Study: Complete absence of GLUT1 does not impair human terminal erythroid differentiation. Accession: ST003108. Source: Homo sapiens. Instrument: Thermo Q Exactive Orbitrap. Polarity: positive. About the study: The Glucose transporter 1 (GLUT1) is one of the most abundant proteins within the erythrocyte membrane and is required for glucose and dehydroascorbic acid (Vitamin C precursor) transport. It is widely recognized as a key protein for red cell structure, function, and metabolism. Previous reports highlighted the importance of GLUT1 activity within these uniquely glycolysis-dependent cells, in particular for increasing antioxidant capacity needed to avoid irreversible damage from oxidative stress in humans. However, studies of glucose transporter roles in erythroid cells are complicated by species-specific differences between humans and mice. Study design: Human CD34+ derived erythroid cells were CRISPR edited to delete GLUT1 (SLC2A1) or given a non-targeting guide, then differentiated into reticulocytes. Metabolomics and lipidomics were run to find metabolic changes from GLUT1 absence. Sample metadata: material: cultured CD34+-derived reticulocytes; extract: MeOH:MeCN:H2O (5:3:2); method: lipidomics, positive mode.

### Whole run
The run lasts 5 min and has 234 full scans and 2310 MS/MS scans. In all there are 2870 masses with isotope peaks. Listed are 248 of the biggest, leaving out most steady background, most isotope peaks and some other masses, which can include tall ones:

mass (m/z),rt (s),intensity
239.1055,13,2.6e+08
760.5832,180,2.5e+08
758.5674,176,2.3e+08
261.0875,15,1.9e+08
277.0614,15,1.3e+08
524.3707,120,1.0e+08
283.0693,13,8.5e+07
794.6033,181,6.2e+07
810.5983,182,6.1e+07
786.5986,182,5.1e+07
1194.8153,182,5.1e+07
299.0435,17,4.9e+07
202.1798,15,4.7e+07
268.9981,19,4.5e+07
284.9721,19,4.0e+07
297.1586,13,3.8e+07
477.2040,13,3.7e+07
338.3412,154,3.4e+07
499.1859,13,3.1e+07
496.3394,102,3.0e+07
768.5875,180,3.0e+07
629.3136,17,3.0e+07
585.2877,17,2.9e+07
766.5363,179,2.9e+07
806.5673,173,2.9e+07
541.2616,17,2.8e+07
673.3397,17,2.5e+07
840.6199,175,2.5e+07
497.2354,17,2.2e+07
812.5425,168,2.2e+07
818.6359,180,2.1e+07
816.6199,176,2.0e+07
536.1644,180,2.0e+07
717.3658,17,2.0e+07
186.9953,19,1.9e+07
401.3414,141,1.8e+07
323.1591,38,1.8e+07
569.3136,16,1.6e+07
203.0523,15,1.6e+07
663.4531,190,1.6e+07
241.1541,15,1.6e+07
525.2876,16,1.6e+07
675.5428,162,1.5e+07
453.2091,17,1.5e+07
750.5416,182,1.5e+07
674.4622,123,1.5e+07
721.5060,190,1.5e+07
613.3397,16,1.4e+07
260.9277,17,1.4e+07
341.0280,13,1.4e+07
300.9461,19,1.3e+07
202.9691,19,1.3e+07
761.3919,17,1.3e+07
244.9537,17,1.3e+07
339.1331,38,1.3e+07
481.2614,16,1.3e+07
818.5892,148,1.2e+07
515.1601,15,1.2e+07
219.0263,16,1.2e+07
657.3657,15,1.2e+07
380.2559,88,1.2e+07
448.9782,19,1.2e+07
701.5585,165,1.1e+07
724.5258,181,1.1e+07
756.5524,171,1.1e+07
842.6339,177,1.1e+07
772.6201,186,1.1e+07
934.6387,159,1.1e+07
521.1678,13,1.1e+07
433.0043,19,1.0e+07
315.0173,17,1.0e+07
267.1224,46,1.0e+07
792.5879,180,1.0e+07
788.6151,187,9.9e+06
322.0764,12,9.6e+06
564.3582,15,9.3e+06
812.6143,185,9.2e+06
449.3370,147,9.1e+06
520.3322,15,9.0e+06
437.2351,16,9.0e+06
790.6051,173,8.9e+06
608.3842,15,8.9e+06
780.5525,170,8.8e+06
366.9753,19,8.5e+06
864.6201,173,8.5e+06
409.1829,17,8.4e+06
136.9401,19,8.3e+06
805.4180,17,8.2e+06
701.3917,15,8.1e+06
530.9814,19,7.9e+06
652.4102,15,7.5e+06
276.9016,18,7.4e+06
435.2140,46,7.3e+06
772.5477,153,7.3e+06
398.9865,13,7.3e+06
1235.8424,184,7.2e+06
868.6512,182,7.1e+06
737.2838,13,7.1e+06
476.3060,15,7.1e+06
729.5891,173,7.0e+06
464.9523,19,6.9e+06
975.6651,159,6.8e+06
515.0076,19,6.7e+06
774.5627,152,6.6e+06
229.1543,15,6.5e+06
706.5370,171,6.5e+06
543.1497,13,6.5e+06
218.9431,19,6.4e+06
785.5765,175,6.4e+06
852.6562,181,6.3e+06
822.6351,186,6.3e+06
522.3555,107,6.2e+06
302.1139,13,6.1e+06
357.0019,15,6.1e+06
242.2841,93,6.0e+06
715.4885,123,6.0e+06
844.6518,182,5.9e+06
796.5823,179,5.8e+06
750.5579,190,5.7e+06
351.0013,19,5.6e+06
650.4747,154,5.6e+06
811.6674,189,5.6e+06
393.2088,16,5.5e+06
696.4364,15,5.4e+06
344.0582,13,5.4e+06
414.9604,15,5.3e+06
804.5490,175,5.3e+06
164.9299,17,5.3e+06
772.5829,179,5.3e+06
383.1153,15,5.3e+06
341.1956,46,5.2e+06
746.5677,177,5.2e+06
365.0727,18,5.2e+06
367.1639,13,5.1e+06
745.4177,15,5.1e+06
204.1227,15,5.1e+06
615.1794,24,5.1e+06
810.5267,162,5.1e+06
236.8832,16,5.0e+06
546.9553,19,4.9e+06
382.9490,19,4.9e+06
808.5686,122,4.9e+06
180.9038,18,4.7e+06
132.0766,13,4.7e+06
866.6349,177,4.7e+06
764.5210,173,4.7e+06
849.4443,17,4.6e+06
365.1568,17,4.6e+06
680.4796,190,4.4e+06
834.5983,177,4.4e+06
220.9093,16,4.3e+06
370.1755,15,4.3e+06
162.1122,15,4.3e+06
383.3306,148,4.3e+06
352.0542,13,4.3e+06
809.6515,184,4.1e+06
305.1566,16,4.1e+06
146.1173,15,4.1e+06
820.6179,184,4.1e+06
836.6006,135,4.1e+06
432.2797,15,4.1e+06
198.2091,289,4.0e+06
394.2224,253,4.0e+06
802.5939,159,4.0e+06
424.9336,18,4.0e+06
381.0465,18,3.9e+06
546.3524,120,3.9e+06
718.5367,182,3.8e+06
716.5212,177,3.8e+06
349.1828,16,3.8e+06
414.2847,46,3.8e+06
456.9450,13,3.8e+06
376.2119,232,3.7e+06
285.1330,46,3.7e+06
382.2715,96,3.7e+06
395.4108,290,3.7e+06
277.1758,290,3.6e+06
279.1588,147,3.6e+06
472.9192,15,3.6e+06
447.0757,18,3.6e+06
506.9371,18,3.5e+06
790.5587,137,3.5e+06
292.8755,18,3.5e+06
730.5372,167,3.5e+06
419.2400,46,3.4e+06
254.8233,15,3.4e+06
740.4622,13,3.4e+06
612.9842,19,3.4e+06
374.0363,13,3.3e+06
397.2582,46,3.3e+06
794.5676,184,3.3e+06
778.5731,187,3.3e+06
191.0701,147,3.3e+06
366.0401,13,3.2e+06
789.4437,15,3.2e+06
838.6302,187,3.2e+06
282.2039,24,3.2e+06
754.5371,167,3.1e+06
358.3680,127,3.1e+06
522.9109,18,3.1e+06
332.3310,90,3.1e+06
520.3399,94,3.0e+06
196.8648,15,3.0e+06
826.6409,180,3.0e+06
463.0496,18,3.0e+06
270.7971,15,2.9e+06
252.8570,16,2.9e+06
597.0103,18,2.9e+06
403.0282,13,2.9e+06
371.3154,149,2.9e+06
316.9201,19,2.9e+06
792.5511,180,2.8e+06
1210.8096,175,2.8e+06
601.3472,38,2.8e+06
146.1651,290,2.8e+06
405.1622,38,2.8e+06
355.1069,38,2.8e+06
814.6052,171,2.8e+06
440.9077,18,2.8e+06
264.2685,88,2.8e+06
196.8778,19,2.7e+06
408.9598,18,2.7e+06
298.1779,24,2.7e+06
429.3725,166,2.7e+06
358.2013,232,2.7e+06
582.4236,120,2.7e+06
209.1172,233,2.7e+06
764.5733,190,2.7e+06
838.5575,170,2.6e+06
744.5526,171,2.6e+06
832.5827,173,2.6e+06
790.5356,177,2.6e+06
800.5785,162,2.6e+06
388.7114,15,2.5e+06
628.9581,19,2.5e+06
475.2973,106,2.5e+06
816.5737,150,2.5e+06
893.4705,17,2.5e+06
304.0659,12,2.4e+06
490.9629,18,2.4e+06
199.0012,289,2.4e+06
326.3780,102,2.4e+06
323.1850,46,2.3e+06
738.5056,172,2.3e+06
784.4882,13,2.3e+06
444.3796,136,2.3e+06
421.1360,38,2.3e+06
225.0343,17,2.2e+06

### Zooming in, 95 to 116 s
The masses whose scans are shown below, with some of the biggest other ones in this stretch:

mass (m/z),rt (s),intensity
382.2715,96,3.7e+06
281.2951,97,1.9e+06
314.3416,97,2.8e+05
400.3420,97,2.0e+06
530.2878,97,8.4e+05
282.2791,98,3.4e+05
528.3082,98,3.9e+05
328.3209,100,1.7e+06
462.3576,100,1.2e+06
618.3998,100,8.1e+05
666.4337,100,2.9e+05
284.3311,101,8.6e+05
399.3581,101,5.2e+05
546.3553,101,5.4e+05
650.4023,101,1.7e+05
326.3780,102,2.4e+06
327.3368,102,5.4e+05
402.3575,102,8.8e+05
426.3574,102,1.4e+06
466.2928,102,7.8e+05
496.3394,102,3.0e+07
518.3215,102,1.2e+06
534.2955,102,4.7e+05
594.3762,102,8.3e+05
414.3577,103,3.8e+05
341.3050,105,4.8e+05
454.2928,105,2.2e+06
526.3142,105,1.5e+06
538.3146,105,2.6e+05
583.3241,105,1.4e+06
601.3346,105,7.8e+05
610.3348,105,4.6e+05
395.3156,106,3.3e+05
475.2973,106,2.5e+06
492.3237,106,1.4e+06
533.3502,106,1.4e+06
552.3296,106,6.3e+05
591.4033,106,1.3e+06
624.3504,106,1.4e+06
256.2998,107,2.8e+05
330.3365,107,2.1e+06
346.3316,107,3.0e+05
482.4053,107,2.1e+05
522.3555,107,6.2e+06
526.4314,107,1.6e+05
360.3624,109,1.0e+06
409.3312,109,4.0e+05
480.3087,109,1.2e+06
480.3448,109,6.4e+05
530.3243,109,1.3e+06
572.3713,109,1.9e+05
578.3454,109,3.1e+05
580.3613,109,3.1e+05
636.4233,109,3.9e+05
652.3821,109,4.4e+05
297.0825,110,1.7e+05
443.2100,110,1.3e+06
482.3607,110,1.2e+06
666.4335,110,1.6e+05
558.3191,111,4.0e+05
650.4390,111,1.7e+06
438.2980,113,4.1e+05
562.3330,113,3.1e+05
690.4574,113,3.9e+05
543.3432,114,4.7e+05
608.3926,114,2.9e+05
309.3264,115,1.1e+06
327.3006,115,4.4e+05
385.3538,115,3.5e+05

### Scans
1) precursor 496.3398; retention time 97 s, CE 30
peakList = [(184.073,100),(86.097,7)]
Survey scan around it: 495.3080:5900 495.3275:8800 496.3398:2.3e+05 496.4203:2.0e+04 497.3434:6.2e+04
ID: [M+H]+ of LPC 16:0, C24H50NO7P (rule-based lipid annotation).
Fragment ions: m/z 86.097 C5H12N+; m/z 184.073 C5H15NO4P+

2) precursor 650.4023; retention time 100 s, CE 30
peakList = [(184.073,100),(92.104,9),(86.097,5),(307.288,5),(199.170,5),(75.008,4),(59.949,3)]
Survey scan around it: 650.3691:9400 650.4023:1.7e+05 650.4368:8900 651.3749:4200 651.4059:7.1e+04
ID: Composition C32H61NO10P+; not identified further. Likely class: Glycerophospholipids.
Fragment ions: m/z 75.008 C2H3O3+; m/z 86.097 C5H12N+; m/z 184.073 C5H15NO4P+; m/z 199.170 C12H23O2+

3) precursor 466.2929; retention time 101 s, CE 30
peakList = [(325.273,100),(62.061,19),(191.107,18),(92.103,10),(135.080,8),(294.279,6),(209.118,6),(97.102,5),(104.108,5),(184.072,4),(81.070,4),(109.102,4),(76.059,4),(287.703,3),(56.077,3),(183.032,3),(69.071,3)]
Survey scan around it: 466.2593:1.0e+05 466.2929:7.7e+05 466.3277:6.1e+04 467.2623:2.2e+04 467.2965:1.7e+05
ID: [M+H]+ of LPE 17:1, C22H44NO7P (rule-based lipid annotation). The chain is known only by its carbons and double bonds.
Fragment ions: m/z 62.061 C2H8NO+; m/z 81.070 C6H9+; m/z 97.102 C7H13+; m/z 109.102 C8H13+; m/z 135.080 C9H11O+; m/z 191.107 C12H15O2+; m/z 209.118 C12H17O3+; m/z 294.279 C19H36NO+ (loss of C3H9O6P)

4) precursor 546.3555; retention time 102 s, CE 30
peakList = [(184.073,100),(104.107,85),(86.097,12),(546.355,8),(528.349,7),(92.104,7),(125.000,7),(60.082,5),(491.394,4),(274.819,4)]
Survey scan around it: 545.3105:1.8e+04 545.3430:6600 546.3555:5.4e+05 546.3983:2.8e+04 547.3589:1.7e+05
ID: Lipid: LPC 20:3 (C28H52NO7P, [M+H]+).
Fragment ions: m/z 60.082 C3H10N+; m/z 86.097 C5H12N+; m/z 104.107 C5H14NO+; m/z 125.000 C2H6O4P+; m/z 184.073 C5H15NO4P+; m/z 528.349 C28H51NO6P+ (loss of H2O); m/z 546.355 C28H53NO7P+ precursor

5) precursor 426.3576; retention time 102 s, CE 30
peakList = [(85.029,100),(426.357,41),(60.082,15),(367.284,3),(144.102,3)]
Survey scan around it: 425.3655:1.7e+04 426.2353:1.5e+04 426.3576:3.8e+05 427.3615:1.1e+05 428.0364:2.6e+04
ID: [M+H]+ of CAR 18:1, C25H47NO4 (rule-based lipid annotation).
Fragment ions: m/z 60.082 C3H10N+; m/z 85.029 C4H5O2+; m/z 426.357 C25H48NO4+ precursor

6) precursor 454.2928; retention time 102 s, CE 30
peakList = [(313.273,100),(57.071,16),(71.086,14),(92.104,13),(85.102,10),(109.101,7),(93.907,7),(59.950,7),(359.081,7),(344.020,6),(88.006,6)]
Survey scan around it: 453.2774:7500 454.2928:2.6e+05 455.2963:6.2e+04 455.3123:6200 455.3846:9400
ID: [M+H]+ of LPE 16:0, C21H44NO7P (rule-based lipid annotation).
Fragment ions: m/z 57.071 C4H9+; m/z 71.086 C5H11+; m/z 85.102 C6H13+; m/z 109.101 C8H13+

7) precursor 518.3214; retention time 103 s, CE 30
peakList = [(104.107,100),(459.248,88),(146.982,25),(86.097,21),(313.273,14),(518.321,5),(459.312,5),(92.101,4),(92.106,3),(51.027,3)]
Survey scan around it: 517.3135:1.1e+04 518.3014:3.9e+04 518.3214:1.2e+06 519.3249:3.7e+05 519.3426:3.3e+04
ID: Appears at about the same time as scan 1, and the two masses fit one molecule, C24H50NO7P, as [M+H]+ there and [M+Na]+ here. LPC 16:0, C24H50NO7P, [M+Na]+ (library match). Compound class: lysophosphatidylcholine.
Fragment ions: m/z 86.097 C5H12N+; m/z 104.107 C5H14NO+; m/z 146.982 C2H5NaO4P+; m/z 518.321 C24H50NNaO7P+ precursor

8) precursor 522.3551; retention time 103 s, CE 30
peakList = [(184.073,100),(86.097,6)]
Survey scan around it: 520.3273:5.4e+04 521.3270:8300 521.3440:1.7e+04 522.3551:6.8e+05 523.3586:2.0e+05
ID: Composition C26H53NO7P+; not identified further. Likely class: Glycerophospholipids.
Fragment ions: m/z 86.097 C5H12N+; m/z 184.073 C5H15NO4P+

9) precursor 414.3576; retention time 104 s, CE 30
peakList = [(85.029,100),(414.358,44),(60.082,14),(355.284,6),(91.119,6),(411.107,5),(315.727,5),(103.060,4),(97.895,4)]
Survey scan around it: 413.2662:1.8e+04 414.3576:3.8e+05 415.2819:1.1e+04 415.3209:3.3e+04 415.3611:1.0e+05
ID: Lipid: CAR 17:0 (C24H47NO4, [M+H]+).
Fragment ions: m/z 60.082 C3H10N+; m/z 85.029 C4H5O2+; m/z 414.358 C24H48NO4+ precursor

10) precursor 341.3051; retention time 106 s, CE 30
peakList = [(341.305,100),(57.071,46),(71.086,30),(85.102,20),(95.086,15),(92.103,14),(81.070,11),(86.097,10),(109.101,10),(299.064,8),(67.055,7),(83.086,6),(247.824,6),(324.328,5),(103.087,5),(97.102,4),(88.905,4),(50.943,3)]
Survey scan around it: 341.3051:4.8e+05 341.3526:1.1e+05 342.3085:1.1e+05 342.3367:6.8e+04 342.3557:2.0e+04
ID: No annotation.

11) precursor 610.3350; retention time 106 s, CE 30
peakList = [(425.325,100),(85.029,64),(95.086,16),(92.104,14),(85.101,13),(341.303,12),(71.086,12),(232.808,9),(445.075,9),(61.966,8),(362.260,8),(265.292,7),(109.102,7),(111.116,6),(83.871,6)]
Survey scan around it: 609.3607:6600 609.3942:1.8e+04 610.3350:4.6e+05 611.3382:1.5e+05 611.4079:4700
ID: Composition C28H53NO11P+; not identified further. A better scan would help confirm this.

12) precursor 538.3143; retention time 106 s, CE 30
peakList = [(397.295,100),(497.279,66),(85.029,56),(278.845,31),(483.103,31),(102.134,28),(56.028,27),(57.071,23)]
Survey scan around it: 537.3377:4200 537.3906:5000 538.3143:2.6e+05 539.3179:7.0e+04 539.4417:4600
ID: Ion formula probably C25H49NO9P+.

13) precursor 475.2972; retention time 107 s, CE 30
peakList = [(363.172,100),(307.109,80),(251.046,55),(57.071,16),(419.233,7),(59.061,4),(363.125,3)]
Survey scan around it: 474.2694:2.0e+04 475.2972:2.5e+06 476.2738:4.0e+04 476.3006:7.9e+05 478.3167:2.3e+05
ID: Composition C28H44O4P+; not identified further.

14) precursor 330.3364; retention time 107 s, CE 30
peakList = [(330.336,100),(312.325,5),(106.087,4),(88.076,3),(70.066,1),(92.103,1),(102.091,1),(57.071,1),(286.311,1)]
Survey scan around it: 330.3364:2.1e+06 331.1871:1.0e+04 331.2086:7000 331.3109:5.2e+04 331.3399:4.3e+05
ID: Composition C20H44NO2+; not identified further. Likely class: Fatty Acyls.
Fragment ions: m/z 57.071 C4H9+; m/z 286.311 C18H40NO+ (loss of C2H4O); m/z 330.336 C20H44NO2+ precursor

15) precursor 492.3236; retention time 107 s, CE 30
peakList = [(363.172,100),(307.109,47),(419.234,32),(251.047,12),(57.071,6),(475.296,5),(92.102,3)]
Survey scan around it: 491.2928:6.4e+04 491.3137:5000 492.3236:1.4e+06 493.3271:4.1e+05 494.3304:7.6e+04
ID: Composition C28H47NO4P+; not identified further. This ion alone may not settle the call.

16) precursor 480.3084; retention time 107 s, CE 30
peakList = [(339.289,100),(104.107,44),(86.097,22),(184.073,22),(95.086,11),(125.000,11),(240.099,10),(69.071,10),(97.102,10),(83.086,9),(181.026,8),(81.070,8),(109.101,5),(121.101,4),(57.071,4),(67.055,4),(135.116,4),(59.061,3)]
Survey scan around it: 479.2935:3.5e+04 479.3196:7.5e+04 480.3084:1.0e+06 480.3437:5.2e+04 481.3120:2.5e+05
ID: Composition C23H47NO7P+; not identified further. Likely class: Glycerophospholipids.
Fragment ions: m/z 69.071 C5H9+; m/z 81.070 C6H9+; m/z 83.086 C6H11+; m/z 86.097 C5H12N+; m/z 95.086 C7H11+; m/z 97.102 C7H13+; m/z 104.107 C5H14NO+; m/z 109.101 C8H13+; m/z 121.101 C9H13+; m/z 125.000 C2H6O4P+; m/z 181.026 C5H10O5P+; m/z 184.073 C5H15NO4P+

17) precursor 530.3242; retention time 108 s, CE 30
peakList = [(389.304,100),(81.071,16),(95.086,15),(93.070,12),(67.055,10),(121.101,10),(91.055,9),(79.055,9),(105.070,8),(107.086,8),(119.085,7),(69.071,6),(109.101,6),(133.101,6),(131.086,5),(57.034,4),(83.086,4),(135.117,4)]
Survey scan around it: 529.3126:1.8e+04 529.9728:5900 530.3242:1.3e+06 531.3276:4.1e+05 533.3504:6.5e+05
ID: Fragments are those of a lysophosphatidylethanolamine. Mass fits LPE 22:4, C27H48NO7P, as [M+H]+.
Fragment ions: m/z 57.034 C3H5O+; m/z 67.055 C5H7+; m/z 69.071 C5H9+; m/z 79.055 C6H7+; m/z 81.071 C6H9+; m/z 83.086 C6H11+; m/z 91.055 C7H7+; m/z 93.070 C7H9+; m/z 95.086 C7H11+; m/z 105.070 C8H9+; m/z 107.086 C8H11+; m/z 109.101 C8H13+; m/z 119.085 C9H11+; m/z 121.101 C9H13+; m/z 131.086 C10H11+; m/z 133.101 C10H13+

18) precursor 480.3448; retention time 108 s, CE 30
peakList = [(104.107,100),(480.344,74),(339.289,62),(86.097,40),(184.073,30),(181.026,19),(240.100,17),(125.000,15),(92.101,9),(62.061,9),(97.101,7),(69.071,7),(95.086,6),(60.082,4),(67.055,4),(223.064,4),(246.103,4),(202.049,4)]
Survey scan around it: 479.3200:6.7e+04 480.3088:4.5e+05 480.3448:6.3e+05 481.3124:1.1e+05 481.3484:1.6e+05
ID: C24H51NO6P+; most likely C24H50NO6P as [M+H]+. No structure assigned. Likely class: Glycerophospholipids. A better scan would help confirm this.
Fragment ions: m/z 60.082 C3H10N+; m/z 62.061 C2H8NO+; m/z 67.055 C5H7+; m/z 69.071 C5H9+; m/z 86.097 C5H12N+; m/z 95.086 C7H11+; m/z 97.101 C7H13+; m/z 104.107 C5H14NO+; m/z 125.000 C2H6O4P+; m/z 181.026 C5H10O5P+; m/z 184.073 C5H15NO4P+; m/z 240.100 C8H19NO5P+; m/z 480.344 C24H51NO6P+ precursor

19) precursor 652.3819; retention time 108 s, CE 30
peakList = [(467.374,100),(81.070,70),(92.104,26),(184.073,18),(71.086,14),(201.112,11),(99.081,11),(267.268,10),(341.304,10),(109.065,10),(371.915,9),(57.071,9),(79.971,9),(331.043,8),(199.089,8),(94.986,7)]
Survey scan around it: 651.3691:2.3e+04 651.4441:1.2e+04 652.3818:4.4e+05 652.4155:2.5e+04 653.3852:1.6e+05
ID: Composition C31H59NO11P+; not identified further. Likely class: Glycerophospholipids.
Fragment ions: m/z 57.071 C4H9+; m/z 71.086 C5H11+; m/z 81.070 C6H9+; m/z 99.081 C6H11O+; m/z 109.065 C7H9O+; m/z 201.112 C10H17O4+; m/z 267.268 C18H35O+; m/z 331.043 C9H16O11P+; m/z 467.374 C28H51O5+ (loss of C3H8NO6P)

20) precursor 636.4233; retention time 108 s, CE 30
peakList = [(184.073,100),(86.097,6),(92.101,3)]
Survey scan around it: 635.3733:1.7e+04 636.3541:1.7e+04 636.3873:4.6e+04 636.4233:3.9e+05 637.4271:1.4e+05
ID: Composition C32H63NO9P+; not identified further. Likely class: Glycerophospholipids.
Fragment ions: m/z 86.097 C5H12N+; m/z 184.073 C5H15NO4P+

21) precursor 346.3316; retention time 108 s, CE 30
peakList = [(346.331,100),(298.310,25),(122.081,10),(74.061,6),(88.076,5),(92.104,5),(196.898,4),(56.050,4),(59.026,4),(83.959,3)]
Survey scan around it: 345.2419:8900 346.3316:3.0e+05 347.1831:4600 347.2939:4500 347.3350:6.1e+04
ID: Composition C20H44NO3+; not identified further.

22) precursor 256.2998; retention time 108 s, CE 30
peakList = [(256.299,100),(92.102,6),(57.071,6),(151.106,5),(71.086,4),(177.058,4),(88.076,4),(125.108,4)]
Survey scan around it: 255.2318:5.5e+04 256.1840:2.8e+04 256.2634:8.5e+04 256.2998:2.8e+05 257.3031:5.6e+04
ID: Ion formula probably C17H38N+.

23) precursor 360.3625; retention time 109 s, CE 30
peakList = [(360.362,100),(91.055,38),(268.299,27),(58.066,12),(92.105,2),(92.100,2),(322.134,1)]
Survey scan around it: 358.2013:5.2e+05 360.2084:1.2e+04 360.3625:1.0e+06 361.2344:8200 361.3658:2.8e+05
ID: Cetalkonium, CCCCCCCCCCCCCCCC[N+](C)(C)Cc1ccccc1 or a close isomer (C25H46N, [M]+). Likely class: Benzene and substituted derivatives.
Fragment ions: m/z 58.066 C3H8N+; m/z 91.055 C7H7+; m/z 360.362 C25H46N+ precursor

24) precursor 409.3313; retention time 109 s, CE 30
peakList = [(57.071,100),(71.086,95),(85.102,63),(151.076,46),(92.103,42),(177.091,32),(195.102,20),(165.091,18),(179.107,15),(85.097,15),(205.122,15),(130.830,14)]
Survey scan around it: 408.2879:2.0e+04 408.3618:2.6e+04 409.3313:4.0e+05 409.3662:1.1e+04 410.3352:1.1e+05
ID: C25H45O4+; most likely C25H44O4 as [M+H]+. No structure assigned.
Fragment ions: m/z 57.071 C4H9+; m/z 71.086 C5H11+; m/z 85.102 C6H13+; m/z 151.076 C9H11O2+; m/z 165.091 C10H13O2+; m/z 177.091 C11H13O2+; m/z 179.107 C11H15O2+; m/z 195.102 C11H15O3+

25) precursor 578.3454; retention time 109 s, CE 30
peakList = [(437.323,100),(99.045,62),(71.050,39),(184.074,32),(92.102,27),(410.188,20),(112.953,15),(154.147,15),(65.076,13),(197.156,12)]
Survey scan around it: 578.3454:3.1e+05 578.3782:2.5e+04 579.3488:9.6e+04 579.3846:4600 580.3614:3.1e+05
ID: Composition C28H53NO9P+; not identified further. A better scan would help confirm this.

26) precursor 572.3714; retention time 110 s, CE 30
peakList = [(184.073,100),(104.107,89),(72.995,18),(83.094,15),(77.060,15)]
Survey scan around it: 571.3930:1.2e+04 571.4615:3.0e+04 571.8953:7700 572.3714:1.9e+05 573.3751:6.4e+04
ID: Lipid: LPC 22:4 (C30H54NO7P, [M+H]+).
Fragment ions: m/z 77.060 C3H9O2+; m/z 104.107 C5H14NO+; m/z 184.073 C5H15NO4P+

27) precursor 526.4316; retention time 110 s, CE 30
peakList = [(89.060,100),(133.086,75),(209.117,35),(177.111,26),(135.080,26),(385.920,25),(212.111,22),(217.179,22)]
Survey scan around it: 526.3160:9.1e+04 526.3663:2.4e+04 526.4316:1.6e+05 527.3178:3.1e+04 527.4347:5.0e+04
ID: C27H60NO8+; most likely C27H56O8 as [M+NH4]+. No structure assigned. Likely class: Organooxygen compounds. A better scan would help confirm this.
Possible structures for C27H56O8 [M+NH4]+ (probability): CCCCCCCCCCCCCOCCOCCOCCOCCOCCOCCOCCO, p=0.29; CC(C)CCCCCCCCCCOCCOCCOCCOCCOCCOCCOCCO, p=0.07; not listed, p=0.64
Fragment ions: m/z 135.080 C9H11O+

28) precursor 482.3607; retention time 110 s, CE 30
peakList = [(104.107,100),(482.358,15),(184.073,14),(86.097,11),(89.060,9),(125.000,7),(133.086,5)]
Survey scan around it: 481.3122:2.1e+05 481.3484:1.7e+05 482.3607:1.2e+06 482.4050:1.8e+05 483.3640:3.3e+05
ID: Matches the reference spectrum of LPC O-16:0: C24H52NO6P, ion [M+H]+. The spectrum gives chain length, not branching or attachment site. Class: ether lysophosphatidylcholine.
Fragment ions: m/z 86.097 C5H12N+; m/z 104.107 C5H14NO+; m/z 125.000 C2H6O4P+; m/z 184.073 C5H15NO4P+; m/z 482.358 C24H53NO6P+ precursor

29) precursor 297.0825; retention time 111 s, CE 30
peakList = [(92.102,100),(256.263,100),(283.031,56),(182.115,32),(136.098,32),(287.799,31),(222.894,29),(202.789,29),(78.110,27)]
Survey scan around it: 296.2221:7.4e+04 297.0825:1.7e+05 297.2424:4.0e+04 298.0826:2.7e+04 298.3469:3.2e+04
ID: Likely metal adduct ion. A better scan would help confirm this.

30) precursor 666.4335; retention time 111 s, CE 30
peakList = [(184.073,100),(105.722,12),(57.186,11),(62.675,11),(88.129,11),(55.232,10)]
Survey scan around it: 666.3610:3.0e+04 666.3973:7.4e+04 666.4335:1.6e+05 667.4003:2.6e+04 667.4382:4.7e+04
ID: Ion formula probably C33H65NO10P+. A better scan would help confirm this.
Fragment ions: m/z 184.073 C5H15NO4P+

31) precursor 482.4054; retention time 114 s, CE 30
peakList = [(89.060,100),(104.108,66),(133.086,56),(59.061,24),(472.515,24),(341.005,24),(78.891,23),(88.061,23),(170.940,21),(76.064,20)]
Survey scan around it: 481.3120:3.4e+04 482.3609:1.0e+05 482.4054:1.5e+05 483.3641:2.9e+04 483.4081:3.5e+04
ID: Composition C25H56NO7+; not identified further. Likely class: Organooxygen compounds. A better scan would help confirm this.

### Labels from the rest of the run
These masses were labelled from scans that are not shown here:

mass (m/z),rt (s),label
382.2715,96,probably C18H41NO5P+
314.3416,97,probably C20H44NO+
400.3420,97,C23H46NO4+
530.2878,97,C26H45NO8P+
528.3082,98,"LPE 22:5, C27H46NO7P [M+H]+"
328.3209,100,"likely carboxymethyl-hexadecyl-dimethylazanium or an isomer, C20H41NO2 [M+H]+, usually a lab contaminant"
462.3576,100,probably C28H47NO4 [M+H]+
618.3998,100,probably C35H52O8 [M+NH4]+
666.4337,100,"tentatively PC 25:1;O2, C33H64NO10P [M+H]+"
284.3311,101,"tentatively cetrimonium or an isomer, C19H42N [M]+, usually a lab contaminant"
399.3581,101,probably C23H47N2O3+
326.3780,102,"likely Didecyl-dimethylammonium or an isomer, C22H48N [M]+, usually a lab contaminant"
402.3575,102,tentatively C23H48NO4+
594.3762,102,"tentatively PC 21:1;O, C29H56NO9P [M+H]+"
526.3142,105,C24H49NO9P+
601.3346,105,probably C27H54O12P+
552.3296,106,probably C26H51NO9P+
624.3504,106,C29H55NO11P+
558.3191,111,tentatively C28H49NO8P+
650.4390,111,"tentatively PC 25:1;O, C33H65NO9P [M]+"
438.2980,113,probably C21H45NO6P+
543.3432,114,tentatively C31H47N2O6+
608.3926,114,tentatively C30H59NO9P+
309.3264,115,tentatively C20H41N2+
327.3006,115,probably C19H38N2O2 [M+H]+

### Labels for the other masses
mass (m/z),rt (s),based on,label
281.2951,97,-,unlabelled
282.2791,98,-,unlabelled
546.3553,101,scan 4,"LPC 20:3, C28H52NO7P [M+H]+"
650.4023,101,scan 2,C32H61NO10P+
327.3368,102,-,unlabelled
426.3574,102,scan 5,"CAR 18:1, C25H47NO4 [M+H]+"
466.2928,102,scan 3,"LPE 17:1, C22H44NO7P [M+H]+"
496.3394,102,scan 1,"LPC 16:0, C24H50NO7P [M+H]+"
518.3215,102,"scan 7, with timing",probably [M+Na]+ of the molecule that gives 496.3394 (LPC 16:0)
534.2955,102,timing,probably [M+K]+ of the molecule that gives 496.3394 (LPC 16:0)
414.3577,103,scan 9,"CAR 17:0, C24H47NO4 [M+H]+"
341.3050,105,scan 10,unlabelled
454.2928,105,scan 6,"LPE 16:0, C21H44NO7P [M+H]+"
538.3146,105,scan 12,tentatively C25H49NO9P+
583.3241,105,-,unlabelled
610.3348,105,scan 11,probably C28H53NO11P+
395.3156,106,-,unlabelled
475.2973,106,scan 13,probably C28H44O4P+
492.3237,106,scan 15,probably C28H47NO4P+
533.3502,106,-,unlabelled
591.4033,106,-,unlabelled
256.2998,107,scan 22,tentatively C17H38N+
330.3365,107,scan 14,C20H44NO2+
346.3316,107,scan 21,probably C20H44NO3+
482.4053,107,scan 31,probably C25H56NO7+
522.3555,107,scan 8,C26H53NO7P+
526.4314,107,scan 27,probably C27H56O8 [M+NH4]+
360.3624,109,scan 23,"Cetalkonium or an isomer, C25H46N [M]+, usually a lab contaminant"
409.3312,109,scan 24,probably C25H44O4 [M+H]+
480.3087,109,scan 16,C23H47NO7P+
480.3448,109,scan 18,probably C24H50NO6P [M+H]+
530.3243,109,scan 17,"LPE 22:4, C27H48NO7P [M+H]+"
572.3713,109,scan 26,"LPC 22:4, C30H54NO7P [M+H]+"
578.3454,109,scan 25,probably C28H53NO9P+
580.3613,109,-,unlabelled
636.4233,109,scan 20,C32H63NO9P+
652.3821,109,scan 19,C31H59NO11P+
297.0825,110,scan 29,probably a metal adduct ion
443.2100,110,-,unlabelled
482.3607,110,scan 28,"putatively LPC O-16:0, C24H52NO6P [M+H]+"
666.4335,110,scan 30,tentatively C33H65NO10P+
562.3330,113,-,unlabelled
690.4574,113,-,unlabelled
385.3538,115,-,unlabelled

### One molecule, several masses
- At 102 s, 3 masses probably come from one molecule, LPC 16:0 (C24H50NO7P): 496.3394 [M+H]+, 518.3215 [M+Na]+ and 534.2955 [M+K]+.